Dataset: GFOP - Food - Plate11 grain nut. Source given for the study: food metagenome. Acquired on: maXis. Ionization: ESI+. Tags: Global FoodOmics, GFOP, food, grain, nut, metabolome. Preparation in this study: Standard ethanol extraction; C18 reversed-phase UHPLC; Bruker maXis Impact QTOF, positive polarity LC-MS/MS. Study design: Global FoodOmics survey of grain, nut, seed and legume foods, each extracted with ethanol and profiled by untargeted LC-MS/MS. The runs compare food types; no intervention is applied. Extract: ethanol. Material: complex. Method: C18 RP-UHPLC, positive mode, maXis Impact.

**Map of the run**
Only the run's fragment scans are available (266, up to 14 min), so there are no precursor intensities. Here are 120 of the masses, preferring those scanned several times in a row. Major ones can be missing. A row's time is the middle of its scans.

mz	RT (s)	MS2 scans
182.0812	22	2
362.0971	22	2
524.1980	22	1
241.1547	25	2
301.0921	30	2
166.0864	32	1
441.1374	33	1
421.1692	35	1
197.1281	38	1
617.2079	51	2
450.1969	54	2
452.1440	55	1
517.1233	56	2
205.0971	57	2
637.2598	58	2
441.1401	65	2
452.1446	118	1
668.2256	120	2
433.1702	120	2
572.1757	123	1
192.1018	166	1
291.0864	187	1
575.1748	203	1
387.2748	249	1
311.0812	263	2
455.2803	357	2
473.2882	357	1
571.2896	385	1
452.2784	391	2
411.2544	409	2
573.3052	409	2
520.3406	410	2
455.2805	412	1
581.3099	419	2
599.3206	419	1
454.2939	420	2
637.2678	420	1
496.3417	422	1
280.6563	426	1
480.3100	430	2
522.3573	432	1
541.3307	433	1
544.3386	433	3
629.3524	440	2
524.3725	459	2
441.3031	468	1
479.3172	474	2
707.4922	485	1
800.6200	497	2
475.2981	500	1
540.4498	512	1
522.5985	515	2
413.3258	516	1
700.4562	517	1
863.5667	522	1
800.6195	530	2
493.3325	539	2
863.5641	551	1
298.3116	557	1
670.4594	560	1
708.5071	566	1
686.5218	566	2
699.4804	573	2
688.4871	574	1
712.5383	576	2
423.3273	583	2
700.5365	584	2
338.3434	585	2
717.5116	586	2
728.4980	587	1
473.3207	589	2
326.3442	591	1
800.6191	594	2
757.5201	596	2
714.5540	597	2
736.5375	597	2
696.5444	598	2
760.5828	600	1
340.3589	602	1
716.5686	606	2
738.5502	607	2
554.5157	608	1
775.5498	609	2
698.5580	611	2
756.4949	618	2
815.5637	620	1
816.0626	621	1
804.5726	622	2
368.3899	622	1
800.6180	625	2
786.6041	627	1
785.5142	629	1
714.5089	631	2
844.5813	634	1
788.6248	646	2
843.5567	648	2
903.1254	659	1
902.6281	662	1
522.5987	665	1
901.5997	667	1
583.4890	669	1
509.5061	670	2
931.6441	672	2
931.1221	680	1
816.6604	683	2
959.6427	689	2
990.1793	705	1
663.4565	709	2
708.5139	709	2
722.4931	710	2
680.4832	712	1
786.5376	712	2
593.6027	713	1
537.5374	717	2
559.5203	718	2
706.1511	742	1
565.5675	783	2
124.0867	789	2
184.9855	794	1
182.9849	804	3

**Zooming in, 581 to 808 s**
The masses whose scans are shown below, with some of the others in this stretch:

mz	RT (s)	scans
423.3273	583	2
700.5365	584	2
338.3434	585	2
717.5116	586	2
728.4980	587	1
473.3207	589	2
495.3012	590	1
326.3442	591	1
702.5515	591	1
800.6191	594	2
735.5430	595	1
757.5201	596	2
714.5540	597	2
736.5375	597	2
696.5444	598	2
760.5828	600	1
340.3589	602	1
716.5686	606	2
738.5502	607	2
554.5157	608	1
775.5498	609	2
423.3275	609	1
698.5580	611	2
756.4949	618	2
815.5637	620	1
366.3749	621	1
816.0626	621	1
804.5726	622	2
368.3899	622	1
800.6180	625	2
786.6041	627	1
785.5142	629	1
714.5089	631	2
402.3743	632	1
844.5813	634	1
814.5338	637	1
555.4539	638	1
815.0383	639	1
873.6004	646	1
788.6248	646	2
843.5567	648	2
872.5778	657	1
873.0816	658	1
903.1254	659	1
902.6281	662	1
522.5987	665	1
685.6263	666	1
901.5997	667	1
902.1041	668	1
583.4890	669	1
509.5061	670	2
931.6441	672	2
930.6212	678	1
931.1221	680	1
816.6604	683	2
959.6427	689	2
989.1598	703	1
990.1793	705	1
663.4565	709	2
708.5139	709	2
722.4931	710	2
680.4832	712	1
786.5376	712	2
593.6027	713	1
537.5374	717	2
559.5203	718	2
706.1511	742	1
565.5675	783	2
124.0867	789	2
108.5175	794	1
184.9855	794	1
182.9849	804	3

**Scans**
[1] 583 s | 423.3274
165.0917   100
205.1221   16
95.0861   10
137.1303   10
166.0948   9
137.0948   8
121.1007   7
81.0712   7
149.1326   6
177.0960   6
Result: Ion formula probably C29H43O2+. Class: Prenol lipids.
Annotated peaks: 205.1221 C13H17O2+; 165.0917 C10H13O2+; 149.1326 C11H17+; 121.1007 C9H13+; 95.0861 C7H11+
Candidates, with the chance of each: Vatiquinone, CC(C)=CCCC(C)=CCCC(C)=CCCC(C)(O)CCC1=C(C)C(=O)C(C)=C(C)C1=O as [M+H-H2O]+: 0.07; CC(C=CC1C(C)CCCC1(C)C)=CC=CC1(C)CCc2c(C)c(O)c(C)c(C)c2O1 as [M+H]+: 0.06; CC(C)=CCCC(C)=CCCC(C)=CC=CC1(C)CCc2c(C)c(O)c(C)c(C)c2O1 as [M+H]+ (in silico): 0.04; other: 0.83

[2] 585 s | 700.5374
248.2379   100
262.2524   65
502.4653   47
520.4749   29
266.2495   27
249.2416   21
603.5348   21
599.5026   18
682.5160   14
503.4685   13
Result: Lipid HexCer 33:2;O3 (C39H73NO9, [M+H]+); chains and positions are not fixed.
Annotated peaks: 520.4749 C33H62NO3+ loss of C6H12O6; 502.4653 C33H60NO2+ loss of C6H14O7; 266.2495 C17H32NO+; 262.2524 C18H32N+; 248.2379 C17H30N+

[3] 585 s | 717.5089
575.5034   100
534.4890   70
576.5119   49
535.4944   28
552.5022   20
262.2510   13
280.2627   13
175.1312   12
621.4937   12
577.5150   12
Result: [M+H]+ of C39H73O9P; a weak lead is CCCCCCC=CCCCCCCCCCC(=O)OC(COC(=O)CCCCCCCC=CCCCCCC)COP(=O)(O)OCCO or something close to it. Class: Glycerophospholipids.
Annotated peaks: 576.5119 C37H68O4+•; 575.5034 C37H67O4+ loss of C2H7O5P
Candidates for C39H73O9P [M+H]+, with the chance of each: CCCCCCC=CCCCCCCCCCC(=O)OC(COC(=O)CCCCCCCC=CCCCCCC)COP(=O)(O)OCCO: 0.39; Phosphatidyl ethanol, CCCCCCC=CCCCCCCCC(=O)OC(COC(=O)CCCCCCCC=CCCCCCCCC)COP(=O)(O)OCCO: 0.29; other: 0.32

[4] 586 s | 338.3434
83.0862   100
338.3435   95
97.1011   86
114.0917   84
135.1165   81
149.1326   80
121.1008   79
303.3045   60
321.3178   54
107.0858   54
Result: C22H44NO+; most likely C22H43NO as [M+H]+. No structure assigned. Class: Fatty Acyls.
Annotated peaks: 338.3435 C22H44NO+ (precursor); 303.3045 C22H39+ loss of H2O + NH3; 149.1326 C11H17+; 135.1165 C10H15+; 121.1008 C9H13+; 114.0917 C6H12NO+; 107.0858 C8H11+; 97.1011 C7H13+; 83.0862 C6H11+

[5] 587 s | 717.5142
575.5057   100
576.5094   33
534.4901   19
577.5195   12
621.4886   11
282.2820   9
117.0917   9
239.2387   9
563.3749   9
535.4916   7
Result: C39H74O9P+; most likely C39H73O9P as [M+H]+. No structure assigned. This scan alone may not settle the call.
Annotated peaks: 621.4886 C34H70O7P+ loss of C5H4O2; 577.5195 C37H69O4+ loss of C2H5O5P; 575.5057 C37H67O4+ loss of C2H7O5P; 563.3749 C29H56O8P+ loss of C10H18O; 239.2387 C16H31O+; 117.0917 C6H13O2+
Candidates for C39H73O9P [M+H]+, with the chance of each: CCCCCCC=CCCCCCCCCCC(=O)OC(COC(=O)CCCCCCCC=CCCCCCC)COP(=O)(O)OCCO: 0.25; Phosphatidyl ethanol, CCCCCCC=CCCCCCCCC(=O)OC(COC(=O)CCCCCCCC=CCCCCCCCC)COP(=O)(O)OCCO: 0.18; other: 0.57

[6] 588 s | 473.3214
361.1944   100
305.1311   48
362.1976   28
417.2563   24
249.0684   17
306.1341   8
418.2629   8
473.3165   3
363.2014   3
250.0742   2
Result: C29H46O3P+; most likely C29H45O3P as [M+H]+. No structure assigned. Class: Benzene and substituted derivatives.
Annotated peaks: 473.3165 C29H46O3P+ (precursor); 417.2563 C25H38O3P+ loss of C4H8; 361.1944 C21H30O3P+ loss of C8H16; 305.1311 C17H22O3P+ loss of C12H24
Candidates for C29H45O3P [M+H]+, with the chance of each: CC(C)(C)c1ccc(OP(C)(=O)Oc2ccc(C(C)(C)C)cc2C(C)(C)C)c(C(C)(C)C)c1: 0.25; bis(2,4-ditert-butylphenyl) methyl phosphite, COP(Oc1ccc(C(C)(C)C)cc1C(C)(C)C)Oc1ccc(C(C)(C)C)cc1C(C)(C)C: 0.14; Cc1cc(C(C)(C)C)c(OP(O)Oc2ccc(C(C)(C)C)cc2C(C)(C)C)c(C(C)(C)C)c1: 0.11; other: 0.50

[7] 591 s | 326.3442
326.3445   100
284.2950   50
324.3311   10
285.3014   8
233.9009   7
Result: C21H44NO+; most likely C21H43NO as [M+H]+. No structure assigned.
Annotated peaks: 326.3445 C21H44NO+ (precursor); 284.2950 C18H38NO+ loss of C3H6

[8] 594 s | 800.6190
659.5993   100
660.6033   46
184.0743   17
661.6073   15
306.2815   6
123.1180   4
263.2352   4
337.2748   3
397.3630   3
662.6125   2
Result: The ion is C45H87NO8P+. Class: Glycerophospholipids.
Annotated peaks: 659.5993 C43H79O4+ loss of C2H8NO4P

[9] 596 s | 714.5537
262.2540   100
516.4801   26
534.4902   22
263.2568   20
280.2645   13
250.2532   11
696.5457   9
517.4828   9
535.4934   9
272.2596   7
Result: A weak lead: HexCer 34:2;O3, C40H75NO9, [M+H]+.
Annotated peaks: 696.5457 C40H74NO8+ loss of H2O; 534.4902 C34H64NO3+ loss of C6H12O6; 516.4801 C34H62NO2+ loss of C6H14O7; 280.2645 C18H34NO+; 272.2596 C16H34NO2+; 262.2540 C18H32N+; 250.2532 C17H32N+

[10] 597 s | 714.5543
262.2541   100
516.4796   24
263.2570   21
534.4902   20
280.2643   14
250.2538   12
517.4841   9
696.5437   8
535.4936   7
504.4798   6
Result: A weak lead: HexCer 34:2;O3, C40H75NO9, [M+H]+.
Annotated peaks: 696.5437 C40H74NO8+ loss of H2O; 534.4902 C34H64NO3+ loss of C6H12O6; 516.4796 C34H62NO2+ loss of C6H14O7; 504.4798 C33H62NO2+; 280.2643 C18H34NO+; 262.2541 C18H32N+; 250.2538 C17H32N+

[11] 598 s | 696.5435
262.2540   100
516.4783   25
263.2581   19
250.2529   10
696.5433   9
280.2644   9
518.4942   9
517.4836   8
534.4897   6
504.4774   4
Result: Comes out with scan 9, and together they fit one molecule, C40H75NO9, as [M+H]+ there and [M+H-H2O]+ here. The ion is then C40H74NO8+.
Annotated peaks: 696.5433 C40H74NO8+ (precursor); 534.4897 C34H64NO3+ loss of C6H10O5; 518.4942 C34H64NO2+ loss of C6H10O6; 516.4783 C34H62NO2+ loss of C6H12O6; 280.2644 C18H34NO+; 262.2540 C18H32N+; 250.2529 C17H32N+

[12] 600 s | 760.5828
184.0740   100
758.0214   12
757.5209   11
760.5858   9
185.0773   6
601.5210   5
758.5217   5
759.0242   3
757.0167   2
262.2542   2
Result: Lipid PC 34:1 (C42H82NO8P, [M+H]+); chains and positions are not fixed.
Annotated peaks: 760.5858 C42H83NO8P+ (precursor); 601.5210 C39H69O4+; 184.0740 C5H15NO4P+

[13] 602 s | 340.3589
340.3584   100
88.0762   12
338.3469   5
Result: C22H46NO+; most likely C22H45NO as [M+H]+. No structure assigned.
Annotated peaks: 340.3584 C22H46NO+ (precursor); 88.0762 C4H10NO+
Candidates for C22H45NO [M+H]+, with the chance of each: N-octadecylbutanamide, CCCCCCCCCCCCCCCCCCNC(=O)CCC: 0.11; 4-octadecylmorpholine, CCCCCCCCCCCCCCCCCCN1CCOCC1: 0.06; 2-methyl-N-octadecylpropanamide, CCCCCCCCCCCCCCCCCCNC(=O)C(C)C: 0.03; other: 0.80

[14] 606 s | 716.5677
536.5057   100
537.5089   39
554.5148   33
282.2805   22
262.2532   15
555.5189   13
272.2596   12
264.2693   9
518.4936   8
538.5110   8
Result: C40H78NO9+; most likely C40H77NO9 as [M+H]+. No structure assigned. Class: Sphingolipids.
Annotated peaks: 554.5148 C34H68NO4+ loss of C6H10O5; 536.5057 C34H66NO3+ loss of C6H12O6; 518.4936 C34H64NO2+ loss of C6H14O7; 282.2805 C18H36NO+; 272.2596 C16H34NO2+; 264.2693 C18H34N+; 262.2532 C18H32N+

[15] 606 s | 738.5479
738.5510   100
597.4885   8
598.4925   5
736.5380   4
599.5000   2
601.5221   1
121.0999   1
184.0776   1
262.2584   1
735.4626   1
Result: Comes out with scan 14, and the two masses fit one molecule, C40H77NO9, as [M+H]+ there and [M+Na]+ here. Probably HexCer 34:1;O3, C40H77NO9, as [M+Na]+. Another ion of the same compound would help confirm this.
Annotated peaks: 738.5510 C40H77NNaO9+ (precursor); 601.5221 C39H69O4+

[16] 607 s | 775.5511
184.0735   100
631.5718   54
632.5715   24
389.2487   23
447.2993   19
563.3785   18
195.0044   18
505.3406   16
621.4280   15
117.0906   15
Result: No annotation.

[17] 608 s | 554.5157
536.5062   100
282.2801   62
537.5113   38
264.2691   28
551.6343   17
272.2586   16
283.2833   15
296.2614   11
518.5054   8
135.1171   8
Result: C34H68NO4+; most likely C34H67NO4 as [M+H]+. No structure assigned. Class: Sphingolipids.
Annotated peaks: 536.5062 C34H66NO3+ loss of H2O; 282.2801 C18H36NO+; 272.2586 C16H34NO2+; 264.2691 C18H34N+; 135.1171 C10H15+

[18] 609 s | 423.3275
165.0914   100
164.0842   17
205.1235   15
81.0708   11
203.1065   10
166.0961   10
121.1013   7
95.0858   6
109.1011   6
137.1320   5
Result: Ion formula probably C29H43O2+.
Annotated peaks: 205.1235 C13H17O2+; 203.1065 C13H15O2+; 165.0914 C10H13O2+; 164.0842 C10H12O2+•; 137.1320 C10H17+; 121.1013 C9H13+; 109.1011 C8H13+; 95.0858 C7H11+; 81.0708 C6H9+
Candidates, with the chance of each: Vatiquinone, CC(C)=CCCC(C)=CCCC(C)=CCCC(C)(O)CCC1=C(C)C(=O)C(C)=C(C)C1=O as [M+H-H2O]+: 0.07; CC(C=CC1C(C)CCCC1(C)C)=CC=CC1(C)CCc2c(C)c(O)c(C)c(C)c2O1 as [M+H]+: 0.06; CC(C)=CCCC(C)=CCCC(C)=CC=CC1(C)CCc2c(C)c(O)c(C)c(C)c2O1 as [M+H]+ (in silico): 0.04; other: 0.83

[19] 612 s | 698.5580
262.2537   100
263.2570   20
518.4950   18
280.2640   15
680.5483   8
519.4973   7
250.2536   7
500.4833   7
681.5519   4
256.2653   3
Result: C40H76NO8+; most likely C40H75NO8 as [M+H]+. No structure assigned. Class: Sphingolipids.
Annotated peaks: 680.5483 C40H74NO7+ loss of H2O; 518.4950 C34H64NO2+ loss of C6H12O6; 500.4833 C34H62NO+ loss of C6H14O7; 280.2640 C18H34NO+; 262.2537 C18H32N+; 250.2536 C17H32N+

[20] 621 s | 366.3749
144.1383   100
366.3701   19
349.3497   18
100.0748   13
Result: The ion is C24H48NO+.
Annotated peaks: 366.3701 C24H48NO+ (precursor); 144.1383 C8H18NO+; 100.0748 C5H10NO+

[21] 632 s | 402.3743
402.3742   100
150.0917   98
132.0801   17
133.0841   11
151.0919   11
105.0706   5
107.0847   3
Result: C27H48NO+; most likely C27H47NO as [M+H]+. No structure assigned.
Annotated peaks: 402.3742 C27H48NO+ (precursor); 150.0917 C9H12NO+; 132.0801 C9H10N+; 105.0706 C8H9+
Candidates for C27H47NO [M+H]+, with the chance of each: N-octadecyl-3-phenylpropanamide, CCCCCCCCCCCCCCCCCCNC(=O)CCc1ccccc1: 0.18; CCCCCCCCCCCCCCCCCCNC(=O)c1ccc(CC)cc1 (in silico): 0.11; other: 0.71

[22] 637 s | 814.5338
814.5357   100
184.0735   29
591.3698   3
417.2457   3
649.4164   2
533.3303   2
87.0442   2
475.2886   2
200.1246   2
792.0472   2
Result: Ion formula probably C45H78NNaO8P+. Another ion of the same compound would help confirm this.
Annotated peaks: 814.5357 C45H78NNaO8P+ (precursor); 649.4164 C35H63NaO7P+ loss of C10H15NO; 200.1246 C8H19NNaO3+; 87.0442 C4H7O2+

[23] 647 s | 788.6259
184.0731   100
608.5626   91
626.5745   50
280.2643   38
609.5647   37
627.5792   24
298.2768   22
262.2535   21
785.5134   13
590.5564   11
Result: Losses from the precursor: C6H10O5 to 626.5745, C6H12O6 to 608.5626.

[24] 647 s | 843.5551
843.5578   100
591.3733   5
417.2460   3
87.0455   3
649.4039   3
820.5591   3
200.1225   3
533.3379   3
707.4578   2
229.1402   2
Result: No confident match or formula.

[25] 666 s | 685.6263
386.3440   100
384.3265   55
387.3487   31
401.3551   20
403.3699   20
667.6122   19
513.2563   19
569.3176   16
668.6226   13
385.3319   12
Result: Ion formula probably C44H81N2O3+.
Annotated peaks: 668.6226 C44H80N2O2+•; 667.6122 C44H79N2O2+ loss of H2O; 403.3699 C26H47N2O+; 401.3551 C26H45N2O+; 386.3440 C26H44NO+; 384.3265 C26H42NO+
Candidates for C44H80N2O3 [M+H]+, with the chance of each: CCCCCCCCCCCCCCCCCC(=O)NCc1cccc(CNC(=O)CCCCCCCCCCC(O)CCCCCC)c1: 0.26; other: 0.74

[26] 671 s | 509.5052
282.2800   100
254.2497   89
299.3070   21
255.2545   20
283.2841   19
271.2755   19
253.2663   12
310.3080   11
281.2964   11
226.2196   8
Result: [M+H]+ of C32H64N2O2; a weak lead is N-[2-(tetradecanoylamino)ethyl]hexadecanamide, CCCCCCCCCCCCCCCC(=O)NCCNC(=O)CCCCCCCCCCCCC or something close to it.
Annotated peaks: 310.3080 C20H40NO+ loss of C12H25NO; 299.3070 C18H39N2O+; 282.2800 C18H36NO+; 281.2964 C18H37N2+; 271.2755 C16H35N2O+; 254.2497 C16H32NO+

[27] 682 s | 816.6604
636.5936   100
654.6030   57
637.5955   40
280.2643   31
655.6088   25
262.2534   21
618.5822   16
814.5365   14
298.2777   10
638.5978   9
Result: A weak lead: HexCer 40:1;O4, C46H89NO10, [M+H]+.
Annotated peaks: 654.6030 C40H80NO5+ loss of C6H10O5; 636.5936 C40H78NO4+ loss of C6H12O6; 618.5822 C40H76NO3+ loss of C6H14O7; 280.2643 C18H34NO+; 262.2534 C18H32N+

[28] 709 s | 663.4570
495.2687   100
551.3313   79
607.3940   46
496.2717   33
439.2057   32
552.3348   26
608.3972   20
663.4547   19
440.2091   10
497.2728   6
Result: Neutral formula C42H63O4P ([M+H]+); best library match Tris(2,4-di-tert-butylphenyl)phosphate, SMILES CC(C)(C)c1ccc(OP(=O)(Oc2ccc(C(C)(C)C)cc2C(C)(C)C)Oc2ccc(C(C)(C)C)cc2C(C)(C)C)c(C(C)(C)C)c1. Regioisomers cannot be ruled out by MS2.
Annotated peaks: 663.4547 C42H64O4P+ (precursor); 607.3940 C38H56O4P+ loss of C4H8; 551.3313 C34H48O4P+ loss of C8H16; 495.2687 C30H40O4P+ loss of C12H24; 439.2057 C26H32O4P+

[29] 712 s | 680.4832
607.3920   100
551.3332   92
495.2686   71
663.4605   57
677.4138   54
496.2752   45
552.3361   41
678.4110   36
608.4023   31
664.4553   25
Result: Appears at about the same time as scan 28, and together they fit one molecule, C42H63O4P, as [M+H]+ there and [M+NH4]+ here. [M+NH4]+ of C42H63O4P, probably Tris(2,4-di-tert-butylphenyl)phosphate, CC(C)(C)c1ccc(OP(=O)(Oc2ccc(C(C)(C)C)cc2C(C)(C)C)Oc2ccc(C(C)(C)C)cc2C(C)(C)C)c(C(C)(C)C)c1. Class: Organic phosphoric acids and derivatives. This scan alone may not settle the call.
Annotated peaks: 608.4023 C38H57O4P+•; 607.3920 C38H56O4P+ loss of C4H11N; 496.2752 C30H41O4P+•; 495.2686 C30H40O4P+ loss of C12H27N
Candidates for C42H63O4P [M+NH4]+, with the chance of each: Tris(2,4-di-tert-butylphenyl)phosphate, CC(C)(C)c1ccc(OP(=O)(Oc2ccc(C(C)(C)C)cc2C(C)(C)C)Oc2ccc(C(C)(C)C)cc2C(C)(C)C)c(C(C)(C)C)c1: 0.75; other: 0.25

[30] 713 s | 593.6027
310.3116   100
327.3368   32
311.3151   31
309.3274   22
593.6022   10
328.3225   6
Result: [M+H]+ of C38H76N2O2; probably CCCCCCCCCCCCCCCCCC(=O)NCCNC(=O)CCCCCCCCCCCCCCCCC or a near isomer. Class: Fatty Acyls.
Annotated peaks: 593.6022 C38H77N2O2+ (precursor); 328.3225 C20H42NO2+; 327.3368 C20H43N2O+; 310.3116 C20H40NO+; 309.3274 C20H41N2+

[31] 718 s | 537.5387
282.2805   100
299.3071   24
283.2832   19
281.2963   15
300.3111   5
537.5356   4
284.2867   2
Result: [M+H]+ of C34H68N2O2; a weak lead is N-[2-(hexadecanoylamino)ethyl]hexadecanamide, CCCCCCCCCCCCCCCC(=O)NCCNC(=O)CCCCCCCCCCCCCCC or something close to it. Class: Fatty Acyls.
Annotated peaks: 537.5356 C34H69N2O2+ (precursor); 299.3071 C18H39N2O+; 282.2805 C18H36NO+; 281.2963 C18H37N2+

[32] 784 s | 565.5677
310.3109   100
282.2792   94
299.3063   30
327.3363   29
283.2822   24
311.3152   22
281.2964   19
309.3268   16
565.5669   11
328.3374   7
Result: [M+H]+ of C36H72N2O2; probably N-[2-(hexadecanoylamino)ethyl]octadecanamide, CCCCCCCCCCCCCCCCCC(=O)NCCNC(=O)CCCCCCCCCCCCCCC or a near isomer. Class: Fatty Acyls.
Annotated peaks: 565.5669 C36H73N2O2+ (precursor); 327.3363 C20H43N2O+; 310.3109 C20H40NO+; 309.3268 C20H41N2+; 299.3063 C18H39N2O+; 282.2792 C18H36NO+; 281.2964 C18H37N2+

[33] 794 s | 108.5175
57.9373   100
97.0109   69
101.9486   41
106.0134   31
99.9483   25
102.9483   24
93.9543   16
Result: Reads as inorganic or metal-containing ion. This scan alone may not settle the call.

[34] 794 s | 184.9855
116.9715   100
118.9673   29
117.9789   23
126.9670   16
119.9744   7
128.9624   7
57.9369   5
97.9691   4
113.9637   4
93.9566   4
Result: Reads as inorganic or metal-containing ion.

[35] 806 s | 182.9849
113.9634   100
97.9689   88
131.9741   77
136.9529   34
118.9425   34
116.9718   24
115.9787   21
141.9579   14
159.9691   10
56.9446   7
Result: Reads as inorganic or metal-containing ion.

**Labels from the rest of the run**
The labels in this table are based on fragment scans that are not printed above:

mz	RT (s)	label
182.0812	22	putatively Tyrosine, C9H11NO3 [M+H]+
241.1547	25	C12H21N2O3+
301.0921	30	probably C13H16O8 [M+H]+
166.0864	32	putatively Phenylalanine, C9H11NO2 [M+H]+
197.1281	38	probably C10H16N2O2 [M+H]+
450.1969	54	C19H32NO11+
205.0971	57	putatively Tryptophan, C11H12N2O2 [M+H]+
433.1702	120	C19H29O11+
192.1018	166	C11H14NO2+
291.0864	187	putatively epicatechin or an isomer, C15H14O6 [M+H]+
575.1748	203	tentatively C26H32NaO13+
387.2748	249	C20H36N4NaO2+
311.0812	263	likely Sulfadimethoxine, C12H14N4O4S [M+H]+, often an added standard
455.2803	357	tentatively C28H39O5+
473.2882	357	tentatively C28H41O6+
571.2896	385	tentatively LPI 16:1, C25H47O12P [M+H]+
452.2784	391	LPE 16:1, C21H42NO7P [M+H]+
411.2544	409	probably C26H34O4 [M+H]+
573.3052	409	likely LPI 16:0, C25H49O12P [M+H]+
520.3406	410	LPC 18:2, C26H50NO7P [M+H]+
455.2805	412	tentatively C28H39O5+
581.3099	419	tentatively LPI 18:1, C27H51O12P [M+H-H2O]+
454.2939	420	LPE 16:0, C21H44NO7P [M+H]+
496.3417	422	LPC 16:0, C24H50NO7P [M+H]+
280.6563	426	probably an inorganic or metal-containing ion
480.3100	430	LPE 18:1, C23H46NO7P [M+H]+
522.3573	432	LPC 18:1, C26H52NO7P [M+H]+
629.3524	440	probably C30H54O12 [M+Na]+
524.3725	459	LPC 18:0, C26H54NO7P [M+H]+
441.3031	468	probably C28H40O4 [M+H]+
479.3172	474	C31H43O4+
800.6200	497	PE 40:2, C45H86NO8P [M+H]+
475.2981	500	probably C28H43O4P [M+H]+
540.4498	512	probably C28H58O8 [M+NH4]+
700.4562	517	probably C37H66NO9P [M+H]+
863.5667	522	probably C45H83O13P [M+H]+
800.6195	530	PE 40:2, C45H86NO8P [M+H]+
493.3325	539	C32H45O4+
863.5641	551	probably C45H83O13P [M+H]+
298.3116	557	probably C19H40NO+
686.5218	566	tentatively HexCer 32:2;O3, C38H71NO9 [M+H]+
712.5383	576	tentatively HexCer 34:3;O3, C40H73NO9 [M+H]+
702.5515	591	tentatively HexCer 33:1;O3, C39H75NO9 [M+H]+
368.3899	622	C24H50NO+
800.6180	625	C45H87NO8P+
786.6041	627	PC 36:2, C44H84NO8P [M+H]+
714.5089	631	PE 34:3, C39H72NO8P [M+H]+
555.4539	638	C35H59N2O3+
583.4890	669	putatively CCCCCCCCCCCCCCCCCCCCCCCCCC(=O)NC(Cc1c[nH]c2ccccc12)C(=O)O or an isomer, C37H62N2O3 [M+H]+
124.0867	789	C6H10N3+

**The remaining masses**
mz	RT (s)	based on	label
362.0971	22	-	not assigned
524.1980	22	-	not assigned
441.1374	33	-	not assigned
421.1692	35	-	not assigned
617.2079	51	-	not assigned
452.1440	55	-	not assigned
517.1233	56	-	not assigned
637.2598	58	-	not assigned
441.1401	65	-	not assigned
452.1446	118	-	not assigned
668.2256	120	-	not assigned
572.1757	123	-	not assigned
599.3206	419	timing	probably [M+H]+ of the molecule that gives 581.3099 (tentatively LPI 18:1)
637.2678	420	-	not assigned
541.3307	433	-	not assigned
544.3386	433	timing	probably [M+Na]+ of the molecule that gives 522.3573 (LPC 18:1)
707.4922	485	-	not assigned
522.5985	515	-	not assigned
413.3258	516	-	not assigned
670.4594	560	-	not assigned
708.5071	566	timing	probably [M+Na]+ of the molecule that gives 686.5218 (tentatively HexCer 32:2;O3)
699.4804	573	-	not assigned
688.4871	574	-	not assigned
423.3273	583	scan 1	tentatively C29H43O2+
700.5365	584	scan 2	HexCer 33:2;O3, C39H73NO9 [M+H]+
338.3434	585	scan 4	probably C22H43NO [M+H]+
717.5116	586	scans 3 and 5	tentatively CCCCCCC=CCCCCCCCCCC(=O)OC(COC(=O)CCCCCCCC=CCCCCCC)COP(=O)(O)OCCO or an isomer, C39H73O9P [M+H]+
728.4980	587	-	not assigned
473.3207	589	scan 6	probably C29H45O3P [M+H]+
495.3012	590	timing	probably [M+Na]+ of the molecule that gives 473.3207 (C29H45O3P)
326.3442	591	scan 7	probably C21H43NO [M+H]+
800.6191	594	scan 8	C45H87NO8P+
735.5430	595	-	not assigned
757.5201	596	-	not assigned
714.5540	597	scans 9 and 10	tentatively HexCer 34:2;O3, C40H75NO9 [M+H]+
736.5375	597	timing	probably [M+Na]+ of the molecule that gives 714.5540 (tentatively HexCer 34:2;O3)
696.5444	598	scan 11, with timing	probably [M+H-H2O]+ of the molecule that gives 714.5540 (tentatively HexCer 34:2;O3)
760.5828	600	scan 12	PC 34:1, C42H82NO8P [M+H]+
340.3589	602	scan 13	probably C22H45NO [M+H]+
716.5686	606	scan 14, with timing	probably [M+H]+ of the molecule that gives 738.5502 (likely HexCer 34:1;O3)
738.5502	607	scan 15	likely HexCer 34:1;O3, C40H77NO9 [M+Na]+
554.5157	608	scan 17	probably C34H67NO4 [M+H]+
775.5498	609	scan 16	not assigned
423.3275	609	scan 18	tentatively C29H43O2+
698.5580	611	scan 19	probably C40H75NO8 [M+H]+
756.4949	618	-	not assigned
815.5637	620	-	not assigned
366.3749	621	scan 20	C24H48NO+
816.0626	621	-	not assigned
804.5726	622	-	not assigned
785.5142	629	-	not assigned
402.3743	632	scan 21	probably C27H47NO [M+H]+
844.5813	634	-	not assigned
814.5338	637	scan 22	tentatively C45H78NNaO8P+
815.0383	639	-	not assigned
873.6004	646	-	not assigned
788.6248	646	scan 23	not assigned
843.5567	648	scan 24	not assigned
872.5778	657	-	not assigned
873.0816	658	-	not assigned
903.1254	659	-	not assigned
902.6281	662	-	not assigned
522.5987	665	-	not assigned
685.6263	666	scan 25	tentatively C44H81N2O3+
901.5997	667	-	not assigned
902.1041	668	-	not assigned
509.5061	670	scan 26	tentatively N-[2-(tetradecanoylamino)ethyl]hexadecanamide or an isomer, C32H64N2O2 [M+H]+, usually a lab contaminant
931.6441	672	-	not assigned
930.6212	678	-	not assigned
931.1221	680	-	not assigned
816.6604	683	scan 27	tentatively HexCer 40:1;O4, C46H89NO10 [M+H]+
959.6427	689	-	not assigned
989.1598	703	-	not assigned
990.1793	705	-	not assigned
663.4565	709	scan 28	putatively Tris(2,4-di-tert-butylphenyl)phosphate, C42H63O4P [M+H]+, usually a lab contaminant
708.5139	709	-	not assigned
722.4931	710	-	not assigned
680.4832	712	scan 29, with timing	probably [M+NH4]+ of the molecule that gives 663.4565 (putatively Tris(2,4-di-tert-butylphenyl)phosphate), usually a lab contaminant
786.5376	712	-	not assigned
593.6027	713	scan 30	likely CCCCCCCCCCCCCCCCCC(=O)NCCNC(=O)CCCCCCCCCCCCCCCCC or an isomer, C38H76N2O2 [M+H]+, usually a lab contaminant
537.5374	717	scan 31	tentatively N-[2-(hexadecanoylamino)ethyl]hexadecanamide or an isomer, C34H68N2O2 [M+H]+, usually a lab contaminant
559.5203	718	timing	probably [M+Na]+ of the molecule that gives 537.5374 (tentatively N-[2-(hexadecanoylamino)ethyl]hexadecanamide or an isomer), usually a lab contaminant
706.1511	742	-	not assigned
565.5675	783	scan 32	likely N-[2-(hexadecanoylamino)ethyl]octadecanamide or an isomer, C36H72N2O2 [M+H]+, usually a lab contaminant
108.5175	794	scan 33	probably an inorganic or metal-containing ion
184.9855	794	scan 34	probably an inorganic or metal-containing ion
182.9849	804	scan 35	probably an inorganic or metal-containing ion

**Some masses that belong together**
- At 419 s, 2 masses probably come from one molecule, tentatively LPI 18:1 (C27H51O12P): 581.3099 [M+H-H2O]+ and 599.3206 [M+H]+.
- At 432 s, 2 masses probably come from one molecule, LPC 18:1 (C26H52NO7P): 522.3573 [M+H]+ and 544.3386 [M+Na]+.
- At 566 s, 2 masses probably come from one molecule, tentatively HexCer 32:2;O3 (C38H71NO9): 686.5218 [M+H]+ and 708.5071 [M+Na]+.
- At 589 s, 2 masses probably come from one molecule, C29H45O3P: 473.3207 [M+H]+ and 495.3012 [M+Na]+.
- At 597 s, 3 masses probably come from one molecule, tentatively HexCer 34:2;O3 (C40H75NO9): 714.5540 [M+H]+, 736.5375 [M+Na]+ and 696.5444 [M+H-H2O]+.
- At 607 s, 2 masses probably come from one molecule, likely HexCer 34:1;O3 (C40H77NO9): 738.5502 [M+Na]+ and 716.5686 [M+H]+.
- At 709 s, 2 masses probably come from one molecule, putatively Tris(2,4-di-tert-butylphenyl)phosphate (C42H63O4P), usually a lab contaminant: 663.4565 [M+H]+ and 680.4832 [M+NH4]+.
- At 717 s, 2 masses probably come from one molecule, tentatively N-[2-(hexadecanoylamino)ethyl]hexadecanamide or an isomer (C34H68N2O2), usually a lab contaminant: 537.5374 [M+H]+ and 559.5203 [M+Na]+.